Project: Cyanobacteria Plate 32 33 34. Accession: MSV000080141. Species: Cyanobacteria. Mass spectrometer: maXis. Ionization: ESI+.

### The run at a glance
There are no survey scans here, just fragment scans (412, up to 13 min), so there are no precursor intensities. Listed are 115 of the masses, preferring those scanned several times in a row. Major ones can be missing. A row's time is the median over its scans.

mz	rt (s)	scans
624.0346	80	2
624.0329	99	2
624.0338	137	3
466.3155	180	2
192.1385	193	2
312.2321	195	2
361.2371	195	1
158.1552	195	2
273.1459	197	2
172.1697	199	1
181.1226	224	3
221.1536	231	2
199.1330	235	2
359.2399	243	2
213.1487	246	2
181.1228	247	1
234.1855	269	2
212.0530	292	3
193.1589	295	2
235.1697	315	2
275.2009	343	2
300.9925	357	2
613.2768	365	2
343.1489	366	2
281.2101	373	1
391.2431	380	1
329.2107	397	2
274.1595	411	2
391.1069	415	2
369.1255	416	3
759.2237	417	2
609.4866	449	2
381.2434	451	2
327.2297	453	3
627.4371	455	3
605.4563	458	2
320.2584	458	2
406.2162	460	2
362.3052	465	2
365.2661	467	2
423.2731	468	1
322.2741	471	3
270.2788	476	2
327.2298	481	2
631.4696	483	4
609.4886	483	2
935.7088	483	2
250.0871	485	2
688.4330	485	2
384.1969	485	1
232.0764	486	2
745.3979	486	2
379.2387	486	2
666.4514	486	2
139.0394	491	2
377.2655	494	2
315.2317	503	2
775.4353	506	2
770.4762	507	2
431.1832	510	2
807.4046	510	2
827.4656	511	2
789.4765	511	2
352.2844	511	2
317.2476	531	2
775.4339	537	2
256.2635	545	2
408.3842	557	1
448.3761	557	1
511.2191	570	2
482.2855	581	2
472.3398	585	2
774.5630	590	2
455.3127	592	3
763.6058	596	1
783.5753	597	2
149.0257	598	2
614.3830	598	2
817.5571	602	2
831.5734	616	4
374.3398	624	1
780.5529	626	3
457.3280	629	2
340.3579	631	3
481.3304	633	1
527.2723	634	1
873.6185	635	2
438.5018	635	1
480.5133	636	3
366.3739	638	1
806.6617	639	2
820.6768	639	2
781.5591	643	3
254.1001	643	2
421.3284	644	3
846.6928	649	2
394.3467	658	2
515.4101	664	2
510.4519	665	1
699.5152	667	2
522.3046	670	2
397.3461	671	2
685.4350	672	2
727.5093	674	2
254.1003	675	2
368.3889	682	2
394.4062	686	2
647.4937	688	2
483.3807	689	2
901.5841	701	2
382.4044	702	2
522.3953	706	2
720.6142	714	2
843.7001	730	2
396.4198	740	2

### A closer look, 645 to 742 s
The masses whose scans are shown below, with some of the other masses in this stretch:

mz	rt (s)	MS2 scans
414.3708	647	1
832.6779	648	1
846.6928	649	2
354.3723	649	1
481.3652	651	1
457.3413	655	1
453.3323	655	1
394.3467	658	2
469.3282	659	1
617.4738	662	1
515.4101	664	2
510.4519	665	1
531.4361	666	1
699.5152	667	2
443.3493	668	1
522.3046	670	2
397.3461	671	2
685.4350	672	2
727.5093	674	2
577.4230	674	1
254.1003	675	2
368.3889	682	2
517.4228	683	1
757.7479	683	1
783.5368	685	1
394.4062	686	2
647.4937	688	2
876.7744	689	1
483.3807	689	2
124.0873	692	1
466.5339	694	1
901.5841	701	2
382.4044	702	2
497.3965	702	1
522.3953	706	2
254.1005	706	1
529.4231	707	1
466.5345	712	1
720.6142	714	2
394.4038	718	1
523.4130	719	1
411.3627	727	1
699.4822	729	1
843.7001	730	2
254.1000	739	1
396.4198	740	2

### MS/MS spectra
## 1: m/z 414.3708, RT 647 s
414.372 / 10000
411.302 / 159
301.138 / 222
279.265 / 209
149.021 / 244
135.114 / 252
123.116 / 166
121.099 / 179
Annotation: Tentatively N-octyloctadeca-9,12-dienamide, CCCCCC=CCC=CCCCCCCCC(=O)NCCCCCCCC or a related isomer (C26H49NO, [M+Na]+). Another ion of the same compound would help confirm this. Estimated probability 0.62.
Peaks: m/z 123.116 C9H15+; m/z 279.265 C17H36NaO+; m/z 414.372 precursor

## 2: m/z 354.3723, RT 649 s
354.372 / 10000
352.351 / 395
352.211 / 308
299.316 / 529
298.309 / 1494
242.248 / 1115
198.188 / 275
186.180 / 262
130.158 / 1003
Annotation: Ion C23H48NO+, likely [M+H]+ of C23H47NO; structure open. Estimated probability 0.97. Class: Fatty Acyls.
Peaks: m/z 130.158 C8H20N+; m/z 242.248 C15H32NO+; m/z 298.309 C19H40NO+ (C4H8 lost); m/z 354.372 precursor
Ranked candidates for C23H47NO [M+H]+: CCCCCCCCCCCCCCC(=O)N(CCCC)CCCC (in silico), p=15%; N,N-bis(2-methylpropyl)pentadecanamide, CCCCCCCCCCCCCCC(=O)N(CC(C)C)CC(C)C, p=7%; not listed, p=78%

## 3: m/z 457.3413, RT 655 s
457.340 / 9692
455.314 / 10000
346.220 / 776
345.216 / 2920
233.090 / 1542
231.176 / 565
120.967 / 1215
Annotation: Composition C24H51NaO4P+; not identified further.

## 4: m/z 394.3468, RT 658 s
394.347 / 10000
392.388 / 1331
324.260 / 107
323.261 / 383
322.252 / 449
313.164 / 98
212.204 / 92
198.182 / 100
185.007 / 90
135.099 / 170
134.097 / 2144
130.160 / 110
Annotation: [M+H]+ of C28H43N, probably DODPA, CC(C)(C)CC(C)(C)c1ccc(Nc2ccc(C(C)(C)CC(C)(C)C)cc2)cc1. Estimated probability 0.72. Class: Benzene and substituted derivatives. A better scan would help confirm this.
Peaks: m/z 130.160 C8H20N+; m/z 134.097 C9H12N+; m/z 322.252 C23H32N+ (piece *C(C)(C)c1ccc(Nc2ccc(C(C)(C)CC(C)(C)C)cc2)cc1); m/z 323.261 C23H33N+•; m/z 394.347 precursor
Ranked candidates for C28H43N [M+H]+: DODPA, CC(C)(C)CC(C)(C)c1ccc(Nc2ccc(C(C)(C)CC(C)(C)C)cc2)cc1, p=72%; CCC(C)CC(C)(C)c1ccc(Nc2ccc(C(C)(C)CC(C)(C)C)cc2)cc1, p=7%; not listed, p=21%

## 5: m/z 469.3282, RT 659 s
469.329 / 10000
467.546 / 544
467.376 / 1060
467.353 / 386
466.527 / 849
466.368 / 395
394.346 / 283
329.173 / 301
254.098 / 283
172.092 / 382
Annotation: Tentative composition C28H46NaO4+. Another ion of the same compound would help confirm this.

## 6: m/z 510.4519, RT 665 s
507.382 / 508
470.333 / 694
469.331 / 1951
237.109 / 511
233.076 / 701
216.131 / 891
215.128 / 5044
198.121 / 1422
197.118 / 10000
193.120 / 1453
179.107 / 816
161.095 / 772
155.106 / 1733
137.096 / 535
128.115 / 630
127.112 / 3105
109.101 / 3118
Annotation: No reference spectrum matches. Tentative formulas, best first: C31H60NO4+, score 0.74. Assuming C31H60NO4+: fragment formulas: 215.128 C11H19O4+, 197.118 C11H17O3+, 179.107 C11H15O2+, 155.106 C9H15O2+, 137.096 C9H13O+, 127.112 C8H15O+, 109.101 C8H13+.

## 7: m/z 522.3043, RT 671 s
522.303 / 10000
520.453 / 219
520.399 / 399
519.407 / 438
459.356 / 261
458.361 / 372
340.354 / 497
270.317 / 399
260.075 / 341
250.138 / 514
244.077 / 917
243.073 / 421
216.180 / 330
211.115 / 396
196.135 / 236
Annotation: Tentative composition C26H45NNaO8+. A better scan would help confirm this.

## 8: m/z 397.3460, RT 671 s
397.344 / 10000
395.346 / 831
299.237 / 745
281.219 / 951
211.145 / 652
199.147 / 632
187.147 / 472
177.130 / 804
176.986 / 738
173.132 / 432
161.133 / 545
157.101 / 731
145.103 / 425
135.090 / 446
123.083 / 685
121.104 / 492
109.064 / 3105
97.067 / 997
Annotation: Tentative composition C28H45O+.

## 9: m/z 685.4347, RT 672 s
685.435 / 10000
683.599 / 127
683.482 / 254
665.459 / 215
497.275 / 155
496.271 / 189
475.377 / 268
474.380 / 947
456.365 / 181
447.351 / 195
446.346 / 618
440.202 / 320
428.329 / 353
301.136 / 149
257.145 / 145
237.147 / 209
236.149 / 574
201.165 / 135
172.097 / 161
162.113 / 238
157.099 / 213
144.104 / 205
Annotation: Tentative composition C42H63NaO4P+. Another ion of the same compound would help confirm this.

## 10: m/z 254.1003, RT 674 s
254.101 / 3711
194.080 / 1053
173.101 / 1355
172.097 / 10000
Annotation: Ion C10H17NNaO5+, likely [M+Na]+ of C10H17NO5; structure open. Estimated probability 0.91.
Peaks: m/z 172.097 C8H14NO3+ (C2H3NaO2 lost); m/z 194.080 C8H13NNaO3+ (C2H4O2 lost); m/z 254.101 precursor
Ranked candidates for C10H17NO5 [M+Na]+: 2-[acetyl(2-acetyloxyethyl)amino]ethyl acetate, CC(=O)OCCN(CCOC(C)=O)C(C)=O, p=42%; (2-acetamido-3-acetyloxybutyl) acetate, CC(=O)NC(COC(C)=O)C(C)OC(C)=O, p=4%; CC(=O)OCC(COC(C)=O)N(C)C(C)=O (in silico), p=3%; not listed, p=51%

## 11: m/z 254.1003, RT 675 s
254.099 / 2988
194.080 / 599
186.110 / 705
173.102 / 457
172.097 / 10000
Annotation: Ion C10H17NNaO5+, likely [M+Na]+ of C10H17NO5; structure open. Estimated probability 0.91. Class: Carboxylic acids and derivatives.
Peaks: m/z 172.097 C8H14NO3+ (C2H3NaO2 lost); m/z 194.080 C8H13NNaO3+ (C2H4O2 lost); m/z 254.099 precursor
Ranked candidates for C10H17NO5 [M+Na]+: 2-[acetyl(2-acetyloxyethyl)amino]ethyl acetate, CC(=O)OCCN(CCOC(C)=O)C(C)=O, p=42%; (2-acetamido-3-acetyloxybutyl) acetate, CC(=O)NC(COC(C)=O)C(C)OC(C)=O, p=4%; CC(=O)OCC(COC(C)=O)N(C)C(C)=O (in silico), p=3%; not listed, p=51%

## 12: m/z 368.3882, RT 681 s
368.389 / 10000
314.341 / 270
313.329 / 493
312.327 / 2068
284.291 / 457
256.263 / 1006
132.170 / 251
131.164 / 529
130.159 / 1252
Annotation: Ion C24H50NO+, likely [M+H]+ of C24H49NO; structure open. Estimated probability 0.97. Class: Fatty Acyls.
Peaks: m/z 130.159 C8H20N+; m/z 256.263 C16H34NO+; m/z 312.327 C20H42NO+ (C4H8 lost); m/z 314.341 C20H44NO+ (C4H6 lost); m/z 368.389 precursor
Ranked candidates for C24H49NO [M+H]+: N,N-dibutylhexadecanamide, CCCCCCCCCCCCCCCC(=O)N(CCCC)CCCC, p=29%; CCCCCCCCCCCCCCCC(=O)N(CC(C)C)CC(C)C (in silico), p=10%; not listed, p=61%

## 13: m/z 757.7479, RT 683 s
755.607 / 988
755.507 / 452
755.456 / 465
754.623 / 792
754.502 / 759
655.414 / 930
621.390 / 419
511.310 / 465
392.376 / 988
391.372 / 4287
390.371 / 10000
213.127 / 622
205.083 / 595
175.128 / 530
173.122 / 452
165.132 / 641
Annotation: Appears at about the same time as scan 12, and together they fit one molecule, C24H49NO, as [M+H]+ there and [2M+Na]+ here. That would make the ion C48H98N2NaO2+.

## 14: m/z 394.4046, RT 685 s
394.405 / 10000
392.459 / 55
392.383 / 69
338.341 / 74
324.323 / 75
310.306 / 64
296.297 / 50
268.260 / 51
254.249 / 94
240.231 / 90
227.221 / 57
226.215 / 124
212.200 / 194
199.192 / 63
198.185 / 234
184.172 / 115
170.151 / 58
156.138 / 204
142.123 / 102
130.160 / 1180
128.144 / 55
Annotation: Ion C26H52NO+, likely [M+H]+ of C26H51NO; structure open. Estimated probability 0.98.
Peaks: m/z 128.144 C8H18N+; m/z 130.160 C8H20N+; m/z 142.123 C8H16NO+; m/z 156.138 C9H18NO+; m/z 198.185 C12H24NO+; m/z 212.200 C13H26NO+; m/z 240.231 C15H30NO+; m/z 254.249 C16H32NO+; m/z 296.297 C19H38NO+ (C7H14 lost); m/z 338.341 C22H44NO+ (C4H8 lost); m/z 394.405 precursor
Ranked candidates for C26H51NO [M+H]+: N-octyloctadec-9-enamide, CCCCCCCCC=CCCCCCCCC(=O)NCCCCCCCC, p=47%; N,N-dibutyloctadec-9-enamide, CCCCCCCCC=CCCCCCCCC(=O)N(CCCC)CCCC, p=14%; not listed, p=39%

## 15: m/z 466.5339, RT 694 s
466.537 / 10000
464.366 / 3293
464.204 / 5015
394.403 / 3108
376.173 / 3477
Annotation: Tentative composition C32H68N+. A better scan would help confirm this. Some main peaks are unassigned, so the spectrum may be mixed.

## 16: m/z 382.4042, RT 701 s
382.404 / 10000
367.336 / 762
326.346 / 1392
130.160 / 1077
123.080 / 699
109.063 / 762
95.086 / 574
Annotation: Tentative composition C25H52NO+.

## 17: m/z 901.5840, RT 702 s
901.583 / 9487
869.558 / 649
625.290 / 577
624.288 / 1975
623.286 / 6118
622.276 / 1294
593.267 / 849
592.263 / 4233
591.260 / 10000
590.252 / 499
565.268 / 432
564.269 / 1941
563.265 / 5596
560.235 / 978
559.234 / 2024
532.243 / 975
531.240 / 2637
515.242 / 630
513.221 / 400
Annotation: Tentative composition C56H77N4O6+. A better scan would help confirm this. Estimated probability 0.73.
Peaks: m/z 513.221 C34H29N2O3+; m/z 531.240 C33H31N4O3+; m/z 559.234 C34H31N4O4+; m/z 563.265 C34H35N4O4+; m/z 590.252 C37H36NO6+; m/z 591.260 C35H35N4O5+; m/z 622.276 C36H38N4O6+•; m/z 623.286 C36H39N4O6+; m/z 869.558 C55H73N4O5+ (CH4O lost); m/z 901.583 precursor
Ranked candidates for C56H76N4O6 [M+H]+: C=CC1=C(C)C2=NC1=CC1=NC(=CC3=C(C)C4=C(O)C(OC)(C(=O)OC)C(=C5NC(=C2)C(C)C5CCC(=O)OCC=C(C)CCCC(C)CCCC(C)CCCC(C)C)C4=N3)C(CC)=C1C, p=12%; not listed, p=88%

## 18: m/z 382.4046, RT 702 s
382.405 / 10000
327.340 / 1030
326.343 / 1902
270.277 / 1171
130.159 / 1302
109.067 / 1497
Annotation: Composition C25H52NO+; not identified further. Estimated probability 0.98.
Peaks: m/z 130.159 C8H20N+; m/z 270.277 C17H36NO+; m/z 326.343 C21H44NO+ (C4H8 lost); m/z 382.405 precursor
Ranked candidates for C25H51NO [M+H]+: N,N-bis(2-methylpropyl)heptadecanamide, CCCCCCCCCCCCCCCCC(=O)N(CC(C)C)CC(C)C, p=14%; N,N-dibutylheptadecanamide, CCCCCCCCCCCCCCCCC(=O)N(CCCC)CCCC, p=9%; not listed, p=77%

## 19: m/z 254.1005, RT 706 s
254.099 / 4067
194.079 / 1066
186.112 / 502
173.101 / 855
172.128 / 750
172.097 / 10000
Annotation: Ion C10H17NNaO5+, likely [M+Na]+ of C10H17NO5; structure open. Estimated probability 0.91.
Peaks: m/z 172.097 C8H14NO3+ (C2H3NaO2 lost); m/z 186.112 C9H16NO3+ (CHNaO2 lost); m/z 194.079 C8H13NNaO3+ (C2H4O2 lost); m/z 254.099 precursor
Ranked candidates for C10H17NO5 [M+Na]+: 2-[acetyl(2-acetyloxyethyl)amino]ethyl acetate, CC(=O)OCCN(CCOC(C)=O)C(C)=O, p=42%; (2-acetamido-3-acetyloxybutyl) acetate, CC(=O)NC(COC(C)=O)C(C)OC(C)=O, p=4%; CC(=O)OCC(COC(C)=O)N(C)C(C)=O (in silico), p=3%; not listed, p=51%

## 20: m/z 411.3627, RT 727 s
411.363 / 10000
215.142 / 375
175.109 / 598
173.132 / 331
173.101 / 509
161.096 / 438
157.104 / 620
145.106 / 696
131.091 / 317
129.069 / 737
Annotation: Tentative composition C29H47O+.

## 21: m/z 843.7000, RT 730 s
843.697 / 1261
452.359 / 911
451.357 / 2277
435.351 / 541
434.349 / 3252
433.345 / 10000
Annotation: Tentative composition C58H92NaO2+. Estimated probability 0.85.

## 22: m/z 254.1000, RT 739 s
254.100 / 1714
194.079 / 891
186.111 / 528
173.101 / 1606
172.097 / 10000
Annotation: Ion C10H17NNaO5+, likely [M+Na]+ of C10H17NO5; structure open. Estimated probability 0.91.
Peaks: m/z 172.097 C8H14NO3+ (C2H3NaO2 lost); m/z 194.079 C8H13NNaO3+ (C2H4O2 lost); m/z 254.100 precursor
Ranked candidates for C10H17NO5 [M+Na]+: 2-[acetyl(2-acetyloxyethyl)amino]ethyl acetate, CC(=O)OCCN(CCOC(C)=O)C(C)=O, p=42%; (2-acetamido-3-acetyloxybutyl) acetate, CC(=O)NC(COC(C)=O)C(C)OC(C)=O, p=4%; CC(=O)OCC(COC(C)=O)N(C)C(C)=O (in silico), p=3%; not listed, p=51%

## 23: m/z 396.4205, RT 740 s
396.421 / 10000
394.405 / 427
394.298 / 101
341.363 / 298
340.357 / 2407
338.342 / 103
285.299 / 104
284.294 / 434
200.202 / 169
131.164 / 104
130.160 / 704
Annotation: Ion C26H54NO+, likely [M+H]+ of C26H53NO; structure open. Estimated probability 0.95.
Peaks: m/z 130.160 C8H20N+; m/z 200.202 C12H26NO+; m/z 284.294 C18H38NO+; m/z 338.342 C22H44NO+ (C4H10 lost); m/z 340.357 C22H46NO+ (C4H8 lost); m/z 396.421 precursor
Ranked candidates for C26H53NO [M+H]+: N,N-dibutyloctadecanamide, CCCCCCCCCCCCCCCCCC(=O)N(CCCC)CCCC, p=24%; N,N-bis(2-methylpropyl)octadecanamide, CCCCCCCCCCCCCCCCCC(=O)N(CC(C)C)CC(C)C, p=21%; N,N-di(butan-2-yl)octadecanamide, CCCCCCCCCCCCCCCCCC(=O)N(C(C)CC)C(C)CC, p=4%; not listed, p=51%

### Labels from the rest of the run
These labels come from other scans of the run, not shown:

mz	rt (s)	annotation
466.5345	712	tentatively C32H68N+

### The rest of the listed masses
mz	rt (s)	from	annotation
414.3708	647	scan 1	tentatively N-octyloctadeca-9,12-dienamide or an isomer, C26H49NO [M+Na]+
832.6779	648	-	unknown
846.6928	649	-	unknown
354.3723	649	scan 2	probably C23H47NO [M+H]+
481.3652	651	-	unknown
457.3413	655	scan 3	probably C24H51NaO4P+
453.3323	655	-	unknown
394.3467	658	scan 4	likely DODPA, C28H43N [M+H]+, usually a lab contaminant
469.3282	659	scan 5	tentatively C28H46NaO4+
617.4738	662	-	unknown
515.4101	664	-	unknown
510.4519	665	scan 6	unknown
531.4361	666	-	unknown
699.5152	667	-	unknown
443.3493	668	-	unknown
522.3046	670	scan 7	tentatively C26H45NNaO8+
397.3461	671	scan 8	tentatively C28H45O+
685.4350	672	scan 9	tentatively C42H63NaO4P+
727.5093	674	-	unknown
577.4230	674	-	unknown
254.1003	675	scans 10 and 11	probably C10H17NO5 [M+Na]+
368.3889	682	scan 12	probably C24H49NO [M+H]+
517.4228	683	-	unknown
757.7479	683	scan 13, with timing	probably [2M+Na]+ of the molecule that gives 368.3889 (C24H49NO)
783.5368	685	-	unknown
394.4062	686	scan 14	probably C26H51NO [M+H]+
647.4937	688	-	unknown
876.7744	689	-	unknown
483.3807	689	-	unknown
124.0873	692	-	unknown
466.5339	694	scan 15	tentatively C32H68N+ (the spectrum may be mixed)
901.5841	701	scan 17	tentatively C56H77N4O6+
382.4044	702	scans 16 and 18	tentatively C25H52NO+
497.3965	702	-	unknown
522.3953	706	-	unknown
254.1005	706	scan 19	probably C10H17NO5 [M+Na]+
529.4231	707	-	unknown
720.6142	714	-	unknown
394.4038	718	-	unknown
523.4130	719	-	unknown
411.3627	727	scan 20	tentatively C29H47O+
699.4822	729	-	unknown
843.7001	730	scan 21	tentatively C58H92NaO2+
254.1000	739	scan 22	probably C10H17NO5 [M+Na]+
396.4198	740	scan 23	probably C26H53NO [M+H]+

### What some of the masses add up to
- At 682 s, 2 masses probably come from one molecule, C24H49NO: 368.3889 [M+H]+ and 757.7479 [2M+Na]+.